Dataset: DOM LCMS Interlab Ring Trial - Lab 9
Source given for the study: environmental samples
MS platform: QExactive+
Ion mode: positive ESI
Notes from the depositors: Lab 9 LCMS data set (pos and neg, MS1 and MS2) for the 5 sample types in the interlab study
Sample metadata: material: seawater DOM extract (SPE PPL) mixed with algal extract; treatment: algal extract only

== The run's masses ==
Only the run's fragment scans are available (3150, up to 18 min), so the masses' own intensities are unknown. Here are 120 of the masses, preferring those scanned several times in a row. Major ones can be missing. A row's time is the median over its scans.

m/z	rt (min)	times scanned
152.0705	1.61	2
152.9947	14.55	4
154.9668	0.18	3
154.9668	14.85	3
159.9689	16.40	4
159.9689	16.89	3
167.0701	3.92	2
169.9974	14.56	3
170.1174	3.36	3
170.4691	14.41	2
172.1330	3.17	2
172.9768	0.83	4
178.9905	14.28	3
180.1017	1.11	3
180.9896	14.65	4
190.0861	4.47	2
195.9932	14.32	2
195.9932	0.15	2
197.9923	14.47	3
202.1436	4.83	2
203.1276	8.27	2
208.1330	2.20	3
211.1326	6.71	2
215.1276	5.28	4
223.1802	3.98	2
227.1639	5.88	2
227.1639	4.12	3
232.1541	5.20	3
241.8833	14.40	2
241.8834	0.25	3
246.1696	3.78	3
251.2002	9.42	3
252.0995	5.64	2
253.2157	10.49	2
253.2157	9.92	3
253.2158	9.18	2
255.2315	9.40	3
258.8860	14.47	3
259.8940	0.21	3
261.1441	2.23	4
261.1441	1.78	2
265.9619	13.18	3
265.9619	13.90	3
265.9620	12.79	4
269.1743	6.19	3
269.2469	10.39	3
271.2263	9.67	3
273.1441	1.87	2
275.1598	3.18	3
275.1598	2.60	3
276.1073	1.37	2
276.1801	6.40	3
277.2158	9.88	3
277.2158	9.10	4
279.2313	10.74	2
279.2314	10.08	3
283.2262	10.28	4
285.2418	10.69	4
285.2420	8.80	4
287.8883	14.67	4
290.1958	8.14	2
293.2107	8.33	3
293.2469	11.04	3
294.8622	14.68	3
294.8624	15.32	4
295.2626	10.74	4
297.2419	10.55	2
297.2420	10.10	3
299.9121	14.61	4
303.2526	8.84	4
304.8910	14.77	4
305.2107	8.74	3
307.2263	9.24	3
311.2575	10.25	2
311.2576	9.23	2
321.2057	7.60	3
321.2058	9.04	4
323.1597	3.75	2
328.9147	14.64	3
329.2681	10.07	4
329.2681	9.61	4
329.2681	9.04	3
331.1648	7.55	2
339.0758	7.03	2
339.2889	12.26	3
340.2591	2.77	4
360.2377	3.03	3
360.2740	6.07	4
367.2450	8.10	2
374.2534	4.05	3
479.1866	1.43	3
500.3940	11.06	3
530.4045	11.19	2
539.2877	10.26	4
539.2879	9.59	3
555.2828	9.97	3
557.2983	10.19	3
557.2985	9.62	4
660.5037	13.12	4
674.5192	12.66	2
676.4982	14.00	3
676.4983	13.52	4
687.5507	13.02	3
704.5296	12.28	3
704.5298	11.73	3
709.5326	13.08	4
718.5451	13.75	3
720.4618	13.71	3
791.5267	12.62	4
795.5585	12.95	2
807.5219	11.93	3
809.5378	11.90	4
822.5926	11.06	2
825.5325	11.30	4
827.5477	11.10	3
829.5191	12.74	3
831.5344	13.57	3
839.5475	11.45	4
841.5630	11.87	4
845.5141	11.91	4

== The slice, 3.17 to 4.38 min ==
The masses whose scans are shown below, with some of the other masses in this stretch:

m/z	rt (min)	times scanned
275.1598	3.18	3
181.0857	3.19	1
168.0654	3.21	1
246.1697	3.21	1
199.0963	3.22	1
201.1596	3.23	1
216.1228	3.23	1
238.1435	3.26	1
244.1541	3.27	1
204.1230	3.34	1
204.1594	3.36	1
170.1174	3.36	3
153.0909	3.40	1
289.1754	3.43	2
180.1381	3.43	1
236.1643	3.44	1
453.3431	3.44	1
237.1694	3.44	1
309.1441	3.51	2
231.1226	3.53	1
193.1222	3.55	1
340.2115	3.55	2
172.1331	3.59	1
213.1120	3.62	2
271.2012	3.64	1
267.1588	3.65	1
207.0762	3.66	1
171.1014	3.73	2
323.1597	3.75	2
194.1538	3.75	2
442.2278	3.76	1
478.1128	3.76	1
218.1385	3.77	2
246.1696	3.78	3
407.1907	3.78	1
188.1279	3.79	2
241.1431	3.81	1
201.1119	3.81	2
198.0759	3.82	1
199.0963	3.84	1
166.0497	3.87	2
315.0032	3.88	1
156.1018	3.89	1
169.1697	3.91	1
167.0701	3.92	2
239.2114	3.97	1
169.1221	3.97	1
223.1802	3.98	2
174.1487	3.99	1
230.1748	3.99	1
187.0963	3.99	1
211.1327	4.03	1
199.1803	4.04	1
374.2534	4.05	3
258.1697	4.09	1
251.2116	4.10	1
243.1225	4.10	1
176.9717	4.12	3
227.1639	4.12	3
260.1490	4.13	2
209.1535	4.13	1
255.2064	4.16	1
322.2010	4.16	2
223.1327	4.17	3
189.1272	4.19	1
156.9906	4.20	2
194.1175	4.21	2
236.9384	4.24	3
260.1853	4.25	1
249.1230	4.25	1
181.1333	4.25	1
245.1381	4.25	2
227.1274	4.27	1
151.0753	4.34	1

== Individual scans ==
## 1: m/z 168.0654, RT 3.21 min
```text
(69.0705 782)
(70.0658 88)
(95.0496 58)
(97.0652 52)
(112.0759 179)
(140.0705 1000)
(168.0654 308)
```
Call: Ion formula C8H10NO3+; adduct and structure open. Confidence 0.99.
Fragment ions:
  168.0654: C8H10NO3+ precursor
  140.0705: C7H10NO2+ (CO lost)
  112.0759: C6H10NO+ (C2O2 lost)
  97.0652: C6H9O+ (C2HNO2 lost)
  95.0496: C6H7O+ (C2H3NO2 lost)
  70.0658: C4H8N+ (C4H2O3 lost)
  69.0705: C5H9+ (C3HNO3 lost)

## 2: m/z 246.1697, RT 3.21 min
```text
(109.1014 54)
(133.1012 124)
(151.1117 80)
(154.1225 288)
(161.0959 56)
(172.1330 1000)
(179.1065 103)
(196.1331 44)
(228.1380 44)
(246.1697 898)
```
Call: Ion formula C12H24NO4+; adduct and structure open. Confidence 0.99.
Fragment ions:
  246.1697: C12H24NO4+ precursor
  196.1331: C11H18NO2+
  179.1065: C11H15O2+
  172.1330: C9H18NO2+ (C3H6O2 lost)
  161.0959: C11H13O+
  154.1225: C9H16NO+ (C3H8O3 lost)
  151.1117: C10H15O+
  133.1012: C10H13+
  109.1014: C8H13+

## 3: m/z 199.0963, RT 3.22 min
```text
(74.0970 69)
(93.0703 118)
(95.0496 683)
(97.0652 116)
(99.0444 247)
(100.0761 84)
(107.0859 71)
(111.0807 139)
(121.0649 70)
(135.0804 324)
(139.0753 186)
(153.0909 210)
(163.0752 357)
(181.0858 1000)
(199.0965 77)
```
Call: Ion formula C10H15O4+; adduct and structure open. Confidence 1.00.
Fragment ions:
  199.0965: C10H15O4+ precursor
  181.0858: C10H13O3+ (H2O lost)
  163.0752: C10H11O2+ (2 H2O lost)
  153.0909: C9H13O2+ (CH2O2 lost)
  139.0753: C8H11O2+ (C2H4O2 lost)
  135.0804: C9H11O+ (CH2O2 + H2O lost)
  121.0649: C8H9O+ (C2H6O3 lost)
  111.0807: C7H11O+ (C3H4O3 lost)
  107.0859: C8H11+ (C2H4O4 lost)
  99.0444: C5H7O2+
  97.0652: C6H9O+
  95.0496: C6H7O+
  93.0703: C7H9+

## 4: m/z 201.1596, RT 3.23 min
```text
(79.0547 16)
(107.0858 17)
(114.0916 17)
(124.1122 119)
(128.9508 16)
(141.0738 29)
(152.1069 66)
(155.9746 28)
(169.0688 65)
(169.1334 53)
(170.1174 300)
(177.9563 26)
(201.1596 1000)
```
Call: Ion formula C10H21N2O2+; adduct and structure open. Confidence 0.99.
Fragment ions:
  201.1596: C10H21N2O2+ precursor
  170.1174: C9H16NO2+ (CH5N lost)
  169.1334: C9H17N2O+ (CH4O lost)
  152.1069: C9H14NO+
  124.1122: C8H14N+ (C2H7NO2 lost)
  114.0916: C6H12NO+ (C4H9NO lost)
  107.0858: C8H11+
  79.0547: C6H7+

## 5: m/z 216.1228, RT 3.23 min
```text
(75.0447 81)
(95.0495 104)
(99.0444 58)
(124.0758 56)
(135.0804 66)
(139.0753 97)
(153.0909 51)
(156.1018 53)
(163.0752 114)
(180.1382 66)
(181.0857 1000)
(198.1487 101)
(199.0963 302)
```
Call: C10H18NO4+; most likely C10H14O4 as [M+NH4]+. No structure assigned. Confidence 0.97.
Possible structures for C10H14O4 [M+NH4]+ (probability):
  1-(2-methyl-5-oxooxolan-2-yl)pentane-1,4-dione, CC(=O)CCC(=O)C1(C)CCC(=O)O1: 41%
  5-methyl-5-[(5-oxooxolan-2-yl)methyl]oxolan-2-one, CC1(CC2CCC(=O)O2)CCC(=O)O1: 15%
  Cephalosporolide F, CC1CCC2(CC3OC(=O)CC3O2)O1: 5%
  other: 39%
Fragment ions:
  199.0963: C10H15O4+ (NH3 lost)
  181.0857: C10H13O3+ (H2O + NH3 lost)
  163.0752: C10H11O2+ (2 H2O + NH3 lost)
  156.1018: C8H14NO2+ (C2H4O2 lost)
  153.0909: C9H13O2+ (CH5NO2 lost)
  139.0753: C8H11O2+ (C2H7NO2 lost)
  135.0804: C9H11O+
  99.0444: C5H7O2+
  95.0495: C6H7O+
  75.0447: C3H7O2+

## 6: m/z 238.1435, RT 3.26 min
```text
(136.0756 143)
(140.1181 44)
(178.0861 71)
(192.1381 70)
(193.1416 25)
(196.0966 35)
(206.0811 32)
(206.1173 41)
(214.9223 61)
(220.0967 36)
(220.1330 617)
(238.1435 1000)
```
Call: Ion formula C13H20NO3+; adduct and structure open. Confidence 0.98.
Fragment ions:
  238.1435: C13H20NO3+ precursor
  220.1330: C13H18NO2+ (H2O lost)
  206.1173: C12H16NO2+ (CH4O lost)
  196.0966: C10H14NO3+ (C3H6 lost)
  192.1381: C12H18NO+ (CH2O2 lost)
  178.0861: C10H12NO2+ (C3H8O lost)
  136.0756: C8H10NO+

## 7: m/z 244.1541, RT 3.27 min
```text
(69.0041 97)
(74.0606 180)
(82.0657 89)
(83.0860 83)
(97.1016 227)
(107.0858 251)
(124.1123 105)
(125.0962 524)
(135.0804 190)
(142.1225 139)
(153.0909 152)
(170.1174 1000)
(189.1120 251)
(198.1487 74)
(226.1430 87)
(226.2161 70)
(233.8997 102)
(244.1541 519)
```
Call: Ion formula C12H22NO4+; adduct and structure open. Confidence 1.00.
Fragment ions:
  244.1541: C12H22NO4+ precursor
  198.1487: C11H20NO2+ (CH2O2 lost)
  189.1120: C9H17O4+ (C3H5N lost)
  170.1174: C9H16NO2+ (C3H6O2 lost)
  153.0909: C9H13O2+ (C3H9NO2 lost)
  142.1225: C8H16NO+
  135.0804: C9H11O+
  125.0962: C8H13O+
  124.1123: C8H14N+
  107.0858: C8H11+
  97.1016: C7H13+
  83.0860: C6H11+
  82.0657: C5H8N+
  74.0606: C3H8NO+

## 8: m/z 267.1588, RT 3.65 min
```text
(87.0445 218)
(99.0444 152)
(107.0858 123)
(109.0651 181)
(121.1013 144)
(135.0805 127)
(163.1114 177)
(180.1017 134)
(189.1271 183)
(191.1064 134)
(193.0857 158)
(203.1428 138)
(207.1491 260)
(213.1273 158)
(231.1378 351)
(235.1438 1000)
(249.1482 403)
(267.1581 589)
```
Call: C15H23O4+; most likely C15H22O4 as [M+H]+. No structure assigned. Confidence 0.88.
Fragment ions:
  267.1581: C15H23O4+ precursor
  249.1482: C15H21O3+ (H2O lost)
  231.1378: C15H19O2+ (2 H2O lost)
  213.1273: C15H17O+ (3 H2O lost)
  203.1428: C14H19O+ (CH2O2 + H2O lost)
  193.0857: C11H13O3+ (C4H10O lost)
  191.1064: C12H15O2+ (C3H8O2 lost)
  189.1271: C13H17O+ (C2H6O3 lost)
  163.1114: C11H15O+
  135.0805: C9H11O+
  121.1013: C9H13+
  109.0651: C7H9O+
  107.0858: C8H11+
  99.0444: C5H7O2+
  87.0445: C4H7O2+

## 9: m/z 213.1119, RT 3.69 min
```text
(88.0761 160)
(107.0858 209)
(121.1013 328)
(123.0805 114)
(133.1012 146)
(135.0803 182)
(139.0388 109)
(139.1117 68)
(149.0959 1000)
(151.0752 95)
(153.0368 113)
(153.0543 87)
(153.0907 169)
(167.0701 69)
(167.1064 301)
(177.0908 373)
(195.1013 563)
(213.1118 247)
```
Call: C11H17O4+; most likely C11H16O4 as [M+H]+. No structure assigned. Confidence 0.82.
Fragment ions:
  213.1118: C11H17O4+ precursor
  195.1013: C11H15O3+ (H2O lost)
  177.0908: C11H13O2+ (2 H2O lost)
  167.1064: C10H15O2+ (CH2O2 lost)
  167.0701: C9H11O3+ (C2H6O lost)
  153.0907: C9H13O2+ (C2H4O2 lost)
  153.0543: C8H9O3+ (C3H8O lost)
  151.0752: C9H11O2+ (C2H6O2 lost)
  149.0959: C10H13O+ (CH2O2 + H2O lost)
  139.1117: C9H15O+ (C2H2O3 lost)
  139.0388: C7H7O3+ (C4H10O lost)
  135.0803: C9H11O+ (C2H6O3 lost)
  133.1012: C10H13+ (CH4O4 lost)
  123.0805: C8H11O+ (C3H6O3 lost)
  121.1013: C9H13+ (C2H4O4 lost)
  107.0858: C8H11+

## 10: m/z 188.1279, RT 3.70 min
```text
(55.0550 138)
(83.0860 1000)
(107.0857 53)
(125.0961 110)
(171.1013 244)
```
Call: C9H18NO3+; most likely C9H14O3 as [M+NH4]+. No structure assigned. Confidence 0.86.
Fragment ions:
  171.1013: C9H15O3+ (NH3 lost)
  125.0961: C8H13O+ (CH5NO2 lost)
  107.0857: C8H11+
  83.0860: C6H11+
  55.0550: C4H7+

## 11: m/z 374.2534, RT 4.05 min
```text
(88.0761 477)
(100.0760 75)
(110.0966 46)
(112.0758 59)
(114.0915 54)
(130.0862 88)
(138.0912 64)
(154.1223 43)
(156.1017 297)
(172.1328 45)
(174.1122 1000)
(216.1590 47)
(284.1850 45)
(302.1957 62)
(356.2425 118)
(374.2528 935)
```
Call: C19H36NO6+; most likely C19H35NO6 as [M+H]+. No structure assigned. Confidence 0.81.
Fragment ions:
  374.2528: C19H36NO6+ precursor
  302.1957: C15H28NO5+ (C4H8O lost)
  216.1590: C11H22NO3+
  174.1122: C8H16NO3+
  172.1328: C9H18NO2+
  156.1017: C8H14NO2+
  154.1223: C9H16NO+
  138.0912: C8H12NO+
  130.0862: C6H12NO2+
  114.0915: C6H12NO+
  112.0758: C6H10NO+
  110.0966: C7H12N+
  100.0760: C5H10NO+
  88.0761: C4H10NO+

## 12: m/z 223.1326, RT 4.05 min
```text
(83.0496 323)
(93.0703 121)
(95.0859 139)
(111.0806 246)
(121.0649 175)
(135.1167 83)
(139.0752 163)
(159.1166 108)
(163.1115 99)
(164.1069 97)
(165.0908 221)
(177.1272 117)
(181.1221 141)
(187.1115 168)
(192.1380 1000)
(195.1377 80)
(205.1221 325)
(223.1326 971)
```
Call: C13H19O3+; most likely C13H18O3 as [M+H]+. No structure assigned. Confidence 0.78.
Fragment ions:
  223.1326: C13H19O3+ precursor
  205.1221: C13H17O2+ (H2O lost)
  195.1377: C12H19O2+ (CO lost)
  187.1115: C13H15O+ (2 H2O lost)
  181.1221: C11H17O2+ (C2H2O lost)
  177.1272: C12H17O+ (CH2O2 lost)
  165.0908: C10H13O2+ (C3H6O lost)
  163.1115: C11H15O+ (C2H4O2 lost)
  159.1166: C12H15+ (CH2O2 + H2O lost)
  139.0752: C8H11O2+ (C5H8O lost)
  135.1167: C10H15+ (C3H4O3 lost)
  121.0649: C8H9O+
  111.0806: C7H11O+
  95.0859: C7H11+
  93.0703: C7H9+
  83.0496: C5H7O+

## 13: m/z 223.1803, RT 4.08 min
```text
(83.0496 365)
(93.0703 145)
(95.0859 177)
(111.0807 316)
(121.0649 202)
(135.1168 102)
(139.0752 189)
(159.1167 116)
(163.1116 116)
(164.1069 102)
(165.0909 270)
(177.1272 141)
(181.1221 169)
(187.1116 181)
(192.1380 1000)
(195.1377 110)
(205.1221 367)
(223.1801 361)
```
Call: C13H23N2O+; most likely C13H22N2O as [M+H]+. No structure assigned. Confidence 0.78.
Fragment ions:
  223.1801: C13H23N2O+ precursor
  192.1380: C12H18NO+ (CH5N lost)
  177.1272: C12H17O+ (CH6N2 lost)
  164.1069: C10H14NO+ (C3H9N lost)
  163.1116: C11H15O+ (C2H8N2 lost)
  159.1167: C12H15+
  135.1168: C10H15+ (C3H8N2O lost)
  121.0649: C8H9O+
  111.0807: C7H11O+
  95.0859: C7H11+
  93.0703: C7H9+
  83.0496: C5H7O+

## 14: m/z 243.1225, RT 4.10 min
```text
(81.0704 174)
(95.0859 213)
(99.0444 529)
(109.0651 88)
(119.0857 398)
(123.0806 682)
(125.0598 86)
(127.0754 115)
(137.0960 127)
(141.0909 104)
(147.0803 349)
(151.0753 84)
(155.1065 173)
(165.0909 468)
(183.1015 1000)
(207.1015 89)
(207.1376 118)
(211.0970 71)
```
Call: Ion formula C12H19O5+; adduct and structure open. Another ion of the same compound would help confirm this. Confidence 0.95.
Fragment ions:
  211.0970: C11H15O4+ (CH4O lost)
  207.1015: C12H15O3+ (2 H2O lost)
  183.1015: C10H15O3+ (C2H4O2 lost)
  165.0909: C10H13O2+ (C2H6O3 lost)
  155.1065: C9H15O2+ (C3H4O3 lost)
  151.0753: C9H11O2+ (C3H8O3 lost)
  147.0803: C10H11O+
  141.0909: C8H13O2+
  137.0960: C9H13O+
  127.0754: C7H11O2+
  125.0598: C7H9O2+
  123.0806: C8H11O+
  119.0857: C9H11+
  109.0651: C7H9O+
  99.0444: C5H7O2+
  95.0859: C7H11+
  81.0704: C6H9+

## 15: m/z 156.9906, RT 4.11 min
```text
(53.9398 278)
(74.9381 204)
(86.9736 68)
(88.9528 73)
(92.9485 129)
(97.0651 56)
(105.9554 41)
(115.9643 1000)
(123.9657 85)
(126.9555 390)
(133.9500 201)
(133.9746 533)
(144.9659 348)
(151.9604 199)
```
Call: Likely inorganic or metal-containing ion. Confidence 0.80.

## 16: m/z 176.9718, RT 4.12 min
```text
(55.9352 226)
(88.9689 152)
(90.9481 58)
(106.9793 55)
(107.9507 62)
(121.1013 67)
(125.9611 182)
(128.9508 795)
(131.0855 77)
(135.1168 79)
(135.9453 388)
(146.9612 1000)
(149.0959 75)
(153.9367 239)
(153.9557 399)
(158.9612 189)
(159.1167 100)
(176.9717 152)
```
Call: Likely inorganic or metal-containing ion. Confidence 0.80.

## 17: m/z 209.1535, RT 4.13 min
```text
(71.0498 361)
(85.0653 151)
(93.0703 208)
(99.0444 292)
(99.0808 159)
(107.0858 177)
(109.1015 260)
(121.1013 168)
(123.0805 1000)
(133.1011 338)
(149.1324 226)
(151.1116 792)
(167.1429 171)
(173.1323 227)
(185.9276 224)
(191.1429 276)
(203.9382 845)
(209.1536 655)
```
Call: Ion formula C13H21O2+; adduct and structure open. Confidence 1.00.
Fragment ions:
  209.1536: C13H21O2+ precursor
  191.1429: C13H19O+ (H2O lost)
  173.1323: C13H17+ (2 H2O lost)
  167.1429: C11H19O+ (C2H2O lost)
  151.1116: C10H15O+ (C3H6O lost)
  149.1324: C11H17+ (C2H4O2 lost)
  133.1011: C10H13+ (C3H8O2 lost)
  123.0805: C8H11O+ (C5H10O lost)
  121.1013: C9H13+ (C4H8O2 lost)
  109.1015: C8H13+
  107.0858: C8H11+
  99.0808: C6H11O+
  99.0444: C5H7O2+
  93.0703: C7H9+
  85.0653: C5H9O+
  71.0498: C4H7O+

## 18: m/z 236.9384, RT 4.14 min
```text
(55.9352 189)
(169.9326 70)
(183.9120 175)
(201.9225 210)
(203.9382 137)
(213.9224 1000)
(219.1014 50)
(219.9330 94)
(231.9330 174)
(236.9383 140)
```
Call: Likely inorganic or metal-containing ion. Confidence 0.80.

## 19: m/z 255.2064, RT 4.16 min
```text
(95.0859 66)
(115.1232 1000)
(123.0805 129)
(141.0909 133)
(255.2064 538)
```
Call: Ion formula C14H27N2O2+; adduct and structure open. Confidence 0.99.
Fragment ions:
  255.2064: C14H27N2O2+ precursor
  141.0909: C8H13O2+
  123.0805: C8H11O+
  115.1232: C6H15N2+
  95.0859: C7H11+

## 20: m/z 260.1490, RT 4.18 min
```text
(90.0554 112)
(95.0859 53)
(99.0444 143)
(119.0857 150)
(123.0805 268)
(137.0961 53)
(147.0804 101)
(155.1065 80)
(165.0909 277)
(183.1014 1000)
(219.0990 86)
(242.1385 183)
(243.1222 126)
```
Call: C12H22NO5+; most likely C12H18O5 as [M+NH4]+. No structure assigned. Confidence 0.96.
Possible structures for C12H18O5 [M+NH4]+ (probability):
  [(5R,10S)-10-methyl-2,7-dioxooxecan-5-yl] acetate, CC(=O)OC1CCC(=O)OC(C)CCC(=O)C1: 13%
  other: 87%
Fragment ions:
  243.1222: C12H19O5+ (NH3 lost)
  242.1385: C12H20NO4+ (H2O lost)
  183.1014: C10H15O3+ (C2H7NO2 lost)
  165.0909: C10H13O2+
  155.1065: C9H15O2+
  147.0804: C10H11O+
  137.0961: C9H13O+
  123.0805: C8H11O+
  119.0857: C9H11+
  99.0444: C5H7O2+
  95.0859: C7H11+

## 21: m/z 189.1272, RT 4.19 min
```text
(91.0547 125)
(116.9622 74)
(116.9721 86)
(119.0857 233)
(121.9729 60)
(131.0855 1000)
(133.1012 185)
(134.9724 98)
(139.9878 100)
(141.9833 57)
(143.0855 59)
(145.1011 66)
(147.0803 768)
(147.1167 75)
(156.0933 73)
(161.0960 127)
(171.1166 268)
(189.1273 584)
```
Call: Ion formula C13H17O+; adduct and structure open. Confidence 1.00.
Fragment ions:
  189.1273: C13H17O+ precursor
  171.1166: C13H15+ (H2O lost)
  161.0960: C11H13O+ (C2H4 lost)
  147.1167: C11H15+ (C2H2O lost)
  147.0803: C10H11O+ (C3H6 lost)
  145.1011: C11H13+ (C2H4O lost)
  143.0855: C11H11+ (C2H6O lost)
  133.1012: C10H13+ (C3H4O lost)
  131.0855: C10H11+ (C3H6O lost)
  119.0857: C9H11+ (C4H6O lost)
  91.0547: C7H7+ (C6H10O lost)

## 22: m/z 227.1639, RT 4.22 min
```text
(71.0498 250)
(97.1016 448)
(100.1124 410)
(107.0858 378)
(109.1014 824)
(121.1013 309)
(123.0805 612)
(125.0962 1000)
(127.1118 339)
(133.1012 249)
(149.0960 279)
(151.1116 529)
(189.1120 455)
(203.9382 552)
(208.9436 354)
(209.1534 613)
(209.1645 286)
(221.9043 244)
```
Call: C13H23O3+; most likely C13H22O3 as [M+H]+. No structure assigned. Confidence 0.80.
Fragment ions:
  209.1534: C13H21O2+ (H2O lost)
  151.1116: C10H15O+ (C3H8O2 lost)
  149.0960: C10H13O+
  133.1012: C10H13+
  127.1118: C8H15O+
  125.0962: C8H13O+
  123.0805: C8H11O+
  121.1013: C9H13+
  109.1014: C8H13+
  107.0858: C8H11+
  97.1016: C7H13+
  71.0498: C4H7O+

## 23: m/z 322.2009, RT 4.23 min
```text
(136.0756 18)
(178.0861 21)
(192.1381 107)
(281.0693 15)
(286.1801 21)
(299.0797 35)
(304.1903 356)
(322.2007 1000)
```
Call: C18H28NO4+; most likely C18H27NO4 as [M+H]+. No structure assigned. Confidence 0.77.
Fragment ions:
  322.2007: C18H28NO4+ precursor
  304.1903: C18H26NO3+ (H2O lost)
  286.1801: C18H24NO2+ (2 H2O lost)
  192.1381: C12H18NO+
  178.0861: C10H12NO2+
  136.0756: C8H10NO+

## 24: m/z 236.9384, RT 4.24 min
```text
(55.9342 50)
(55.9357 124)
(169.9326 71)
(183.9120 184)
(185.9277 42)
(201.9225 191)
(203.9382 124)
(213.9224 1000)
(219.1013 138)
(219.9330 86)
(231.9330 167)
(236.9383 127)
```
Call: Likely inorganic or metal-containing ion. Confidence 0.80.

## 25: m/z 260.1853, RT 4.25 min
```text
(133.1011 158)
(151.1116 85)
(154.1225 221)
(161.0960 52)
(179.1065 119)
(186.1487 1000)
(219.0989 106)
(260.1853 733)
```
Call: Ion formula C13H26NO4+; adduct and structure open. Confidence 0.99.
Fragment ions:
  260.1853: C13H26NO4+ precursor
  186.1487: C10H20NO2+ (C3H6O2 lost)
  179.1065: C11H15O2+
  161.0960: C11H13O+
  154.1225: C9H16NO+
  151.1116: C10H15O+
  133.1011: C10H13+

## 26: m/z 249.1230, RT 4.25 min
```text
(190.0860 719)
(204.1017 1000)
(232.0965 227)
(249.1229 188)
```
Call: C13H17N2O3+; most likely C13H16N2O3 as [M+H]+. No structure assigned. Confidence 0.93.
Possible structures for C13H16N2O3 [M+H]+ (probability):
  2-(5-methoxy-1,3-dimethyl-2-oxoindol-3-yl)acetamide, COc1ccc2c(c1)C(C)(CC(N)=O)C(=O)N2C: 30%
  other: 70%
Fragment ions:
  249.1229: C13H17N2O3+ precursor
  232.0965: C13H14NO3+ (NH3 lost)
  204.1017: C12H14NO2+ (CH3NO lost)
  190.0860: C11H12NO2+ (C2H5NO lost)

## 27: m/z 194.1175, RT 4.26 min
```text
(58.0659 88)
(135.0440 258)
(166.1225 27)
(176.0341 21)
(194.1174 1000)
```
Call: [M]+ of C11H16NO2; a weak lead is (4-carboxyphenyl)methyl-trimethylazanium, C[N+](C)(C)Cc1ccc(C(=O)O)cc1 or something close to it. Confidence 0.52.
Possible structures for C11H16NO2 [M]+ (probability):
  (4-carboxyphenyl)methyl-trimethylazanium, C[N+](C)(C)Cc1ccc(C(=O)O)cc1: 34%
  (3-carboxyphenyl)methyl-trimethylazanium, C[N+](C)(C)Cc1cccc(C(=O)O)c1: 6%
  other: 60%
Fragment ions:
  194.1174: C11H16NO2+ precursor
  166.1225: C10H16NO+ (CO lost)
  135.0440: C8H7O2+ (C3H9N lost)
  58.0659: C3H8N+

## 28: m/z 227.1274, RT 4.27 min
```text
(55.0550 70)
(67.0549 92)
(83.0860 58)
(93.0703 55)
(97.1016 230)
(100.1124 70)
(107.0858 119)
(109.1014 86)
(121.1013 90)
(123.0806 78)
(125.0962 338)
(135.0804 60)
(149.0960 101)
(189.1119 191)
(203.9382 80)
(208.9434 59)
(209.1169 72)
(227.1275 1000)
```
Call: Ion formula C12H19O4+; adduct and structure open. Confidence 1.00.
Fragment ions:
  227.1275: C12H19O4+ precursor
  209.1169: C12H17O3+ (H2O lost)
  189.1119: C9H17O4+ (C3H2 lost)
  149.0960: C10H13O+ (C2H6O3 lost)
  135.0804: C9H11O+ (C3H8O3 lost)
  125.0962: C8H13O+
  123.0806: C8H11O+
  121.1013: C9H13+
  109.1014: C8H13+
  107.0858: C8H11+
  97.1016: C7H13+
  93.0703: C7H9+
  83.0860: C6H11+
  67.0549: C5H7+
  55.0550: C4H7+

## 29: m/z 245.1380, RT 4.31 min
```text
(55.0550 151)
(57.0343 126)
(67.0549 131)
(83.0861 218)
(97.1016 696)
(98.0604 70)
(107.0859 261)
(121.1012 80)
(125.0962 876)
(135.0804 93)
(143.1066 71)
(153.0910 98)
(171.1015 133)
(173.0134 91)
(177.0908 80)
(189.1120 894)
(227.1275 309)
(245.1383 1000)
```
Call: Level 3: related to the [M+H]+ ion of Diethyl 2-methyl-3-oxosuccinate, CCOC(=O)C(=O)C(C)C(=O)OCC, with +C3H6 (+42.0470 Da). Likely C12H20O5, observed as [M+H]+. Treat the relationship as a lead only.
Fragment ions:
  245.1383: C12H21O5+ precursor
  189.1120: C9H17O4+ (C3H4O lost)
  171.1015: C9H15O3+ (C3H6O2 lost)
  153.0910: C9H13O2+ (C3H8O3 lost)
  135.0804: C9H11O+
  125.0962: C8H13O+
  121.1012: C9H13+
  107.0859: C8H11+
  97.1016: C7H13+
  83.0861: C6H11+
  67.0549: C5H7+
  57.0343: C3H5O+
  55.0550: C4H7+

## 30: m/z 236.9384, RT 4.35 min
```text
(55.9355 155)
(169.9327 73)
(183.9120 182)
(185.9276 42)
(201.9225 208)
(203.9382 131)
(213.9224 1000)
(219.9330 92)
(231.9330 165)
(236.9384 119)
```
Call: Likely inorganic or metal-containing ion. Confidence 0.80.

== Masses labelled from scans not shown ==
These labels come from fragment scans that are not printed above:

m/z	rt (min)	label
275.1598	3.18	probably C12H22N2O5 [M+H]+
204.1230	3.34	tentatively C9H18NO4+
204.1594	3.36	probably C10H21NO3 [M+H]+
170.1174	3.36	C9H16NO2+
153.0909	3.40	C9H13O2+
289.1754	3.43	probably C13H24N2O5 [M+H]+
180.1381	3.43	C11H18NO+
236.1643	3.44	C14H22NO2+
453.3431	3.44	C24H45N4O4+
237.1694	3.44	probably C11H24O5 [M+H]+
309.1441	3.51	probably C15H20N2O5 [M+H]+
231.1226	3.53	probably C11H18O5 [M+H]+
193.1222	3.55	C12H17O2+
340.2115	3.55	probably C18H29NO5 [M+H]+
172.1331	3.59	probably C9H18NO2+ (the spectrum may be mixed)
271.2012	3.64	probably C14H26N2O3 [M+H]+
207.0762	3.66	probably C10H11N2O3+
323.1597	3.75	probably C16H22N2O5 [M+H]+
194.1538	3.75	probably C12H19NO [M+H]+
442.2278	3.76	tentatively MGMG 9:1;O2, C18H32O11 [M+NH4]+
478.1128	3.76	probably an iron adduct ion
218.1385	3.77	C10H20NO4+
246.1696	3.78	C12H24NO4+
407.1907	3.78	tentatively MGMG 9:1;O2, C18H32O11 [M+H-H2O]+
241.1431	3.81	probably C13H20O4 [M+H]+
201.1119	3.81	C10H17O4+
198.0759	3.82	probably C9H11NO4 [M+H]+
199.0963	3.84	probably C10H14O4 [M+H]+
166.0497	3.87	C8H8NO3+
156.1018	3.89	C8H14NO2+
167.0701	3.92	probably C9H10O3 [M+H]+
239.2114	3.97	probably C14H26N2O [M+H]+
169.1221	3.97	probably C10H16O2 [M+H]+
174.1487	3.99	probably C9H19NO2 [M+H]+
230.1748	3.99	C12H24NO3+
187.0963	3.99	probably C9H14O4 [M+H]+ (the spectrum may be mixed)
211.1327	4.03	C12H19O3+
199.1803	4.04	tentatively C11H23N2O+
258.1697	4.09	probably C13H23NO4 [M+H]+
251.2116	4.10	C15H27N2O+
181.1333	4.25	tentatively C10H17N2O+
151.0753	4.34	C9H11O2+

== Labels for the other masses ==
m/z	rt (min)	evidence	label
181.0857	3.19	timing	probably [M+H-H2O]+ of the molecule that gives 216.1228 (C10H14O4)
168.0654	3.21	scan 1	C8H10NO3+
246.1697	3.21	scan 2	C12H24NO4+
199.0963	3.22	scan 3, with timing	probably [M+H]+ of the molecule that gives 216.1228 (C10H14O4)
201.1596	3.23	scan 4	C10H21N2O2+
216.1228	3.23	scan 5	probably C10H14O4 [M+NH4]+
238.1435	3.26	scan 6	C13H20NO3+
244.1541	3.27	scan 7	C12H22NO4+
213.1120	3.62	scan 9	probably C11H16O4 [M+H]+
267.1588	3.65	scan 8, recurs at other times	probably C15H22O4 [M+H]+ (perhaps background, or a peak's tail)
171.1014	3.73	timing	probably [M+H]+ of the molecule that gives 188.1279 (C9H14O3)
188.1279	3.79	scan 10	probably C9H14O3 [M+NH4]+
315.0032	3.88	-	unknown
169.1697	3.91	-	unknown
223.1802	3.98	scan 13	probably C13H22N2O [M+H]+
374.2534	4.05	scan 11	probably C19H35NO6 [M+H]+
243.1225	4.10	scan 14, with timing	probably [M+H]+ of the molecule that gives 260.1490 (C12H18O5)
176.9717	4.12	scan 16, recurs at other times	probably an inorganic or metal-containing ion (perhaps background, or a peak's tail)
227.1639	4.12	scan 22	probably C13H22O3 [M+H]+
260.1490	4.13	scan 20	probably C12H18O5 [M+NH4]+
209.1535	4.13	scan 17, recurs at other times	C13H21O2+ (perhaps background, or a peak's tail)
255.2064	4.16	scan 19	C14H27N2O2+
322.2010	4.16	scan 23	probably C18H27NO4 [M+H]+
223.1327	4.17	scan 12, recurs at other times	probably C13H18O3 [M+H]+ (perhaps background, or a peak's tail)
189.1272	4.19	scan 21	C13H17O+
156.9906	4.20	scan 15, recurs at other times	probably an inorganic or metal-containing ion (perhaps background, or a peak's tail)
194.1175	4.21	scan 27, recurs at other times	tentatively (4-carboxyphenyl)methyl-trimethylazanium or an isomer, C11H16NO2 [M]+, usually a lab contaminant (perhaps background, or a peak's tail)
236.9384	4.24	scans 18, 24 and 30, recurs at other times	probably an inorganic or metal-containing ion (perhaps background, or a peak's tail)
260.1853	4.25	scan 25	C13H26NO4+
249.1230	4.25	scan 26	probably C13H16N2O3 [M+H]+
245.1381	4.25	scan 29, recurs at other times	probably C12H20O5 [M+H]+ (perhaps background, or a peak's tail)
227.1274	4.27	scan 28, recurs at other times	C12H19O4+ (perhaps background, or a peak's tail)

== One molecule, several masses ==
- At 3.23 min, 3 masses probably come from one molecule, C10H14O4: 216.1228 [M+NH4]+, 199.0963 [M+H]+ and 181.0857 [M+H-H2O]+.
- At 3.79 min, 2 masses probably come from one molecule, C9H14O3: 188.1279 [M+NH4]+ and 171.1014 [M+H]+.
- At 4.13 min, 2 masses probably come from one molecule, C12H18O5: 260.1490 [M+NH4]+ and 243.1225 [M+H]+.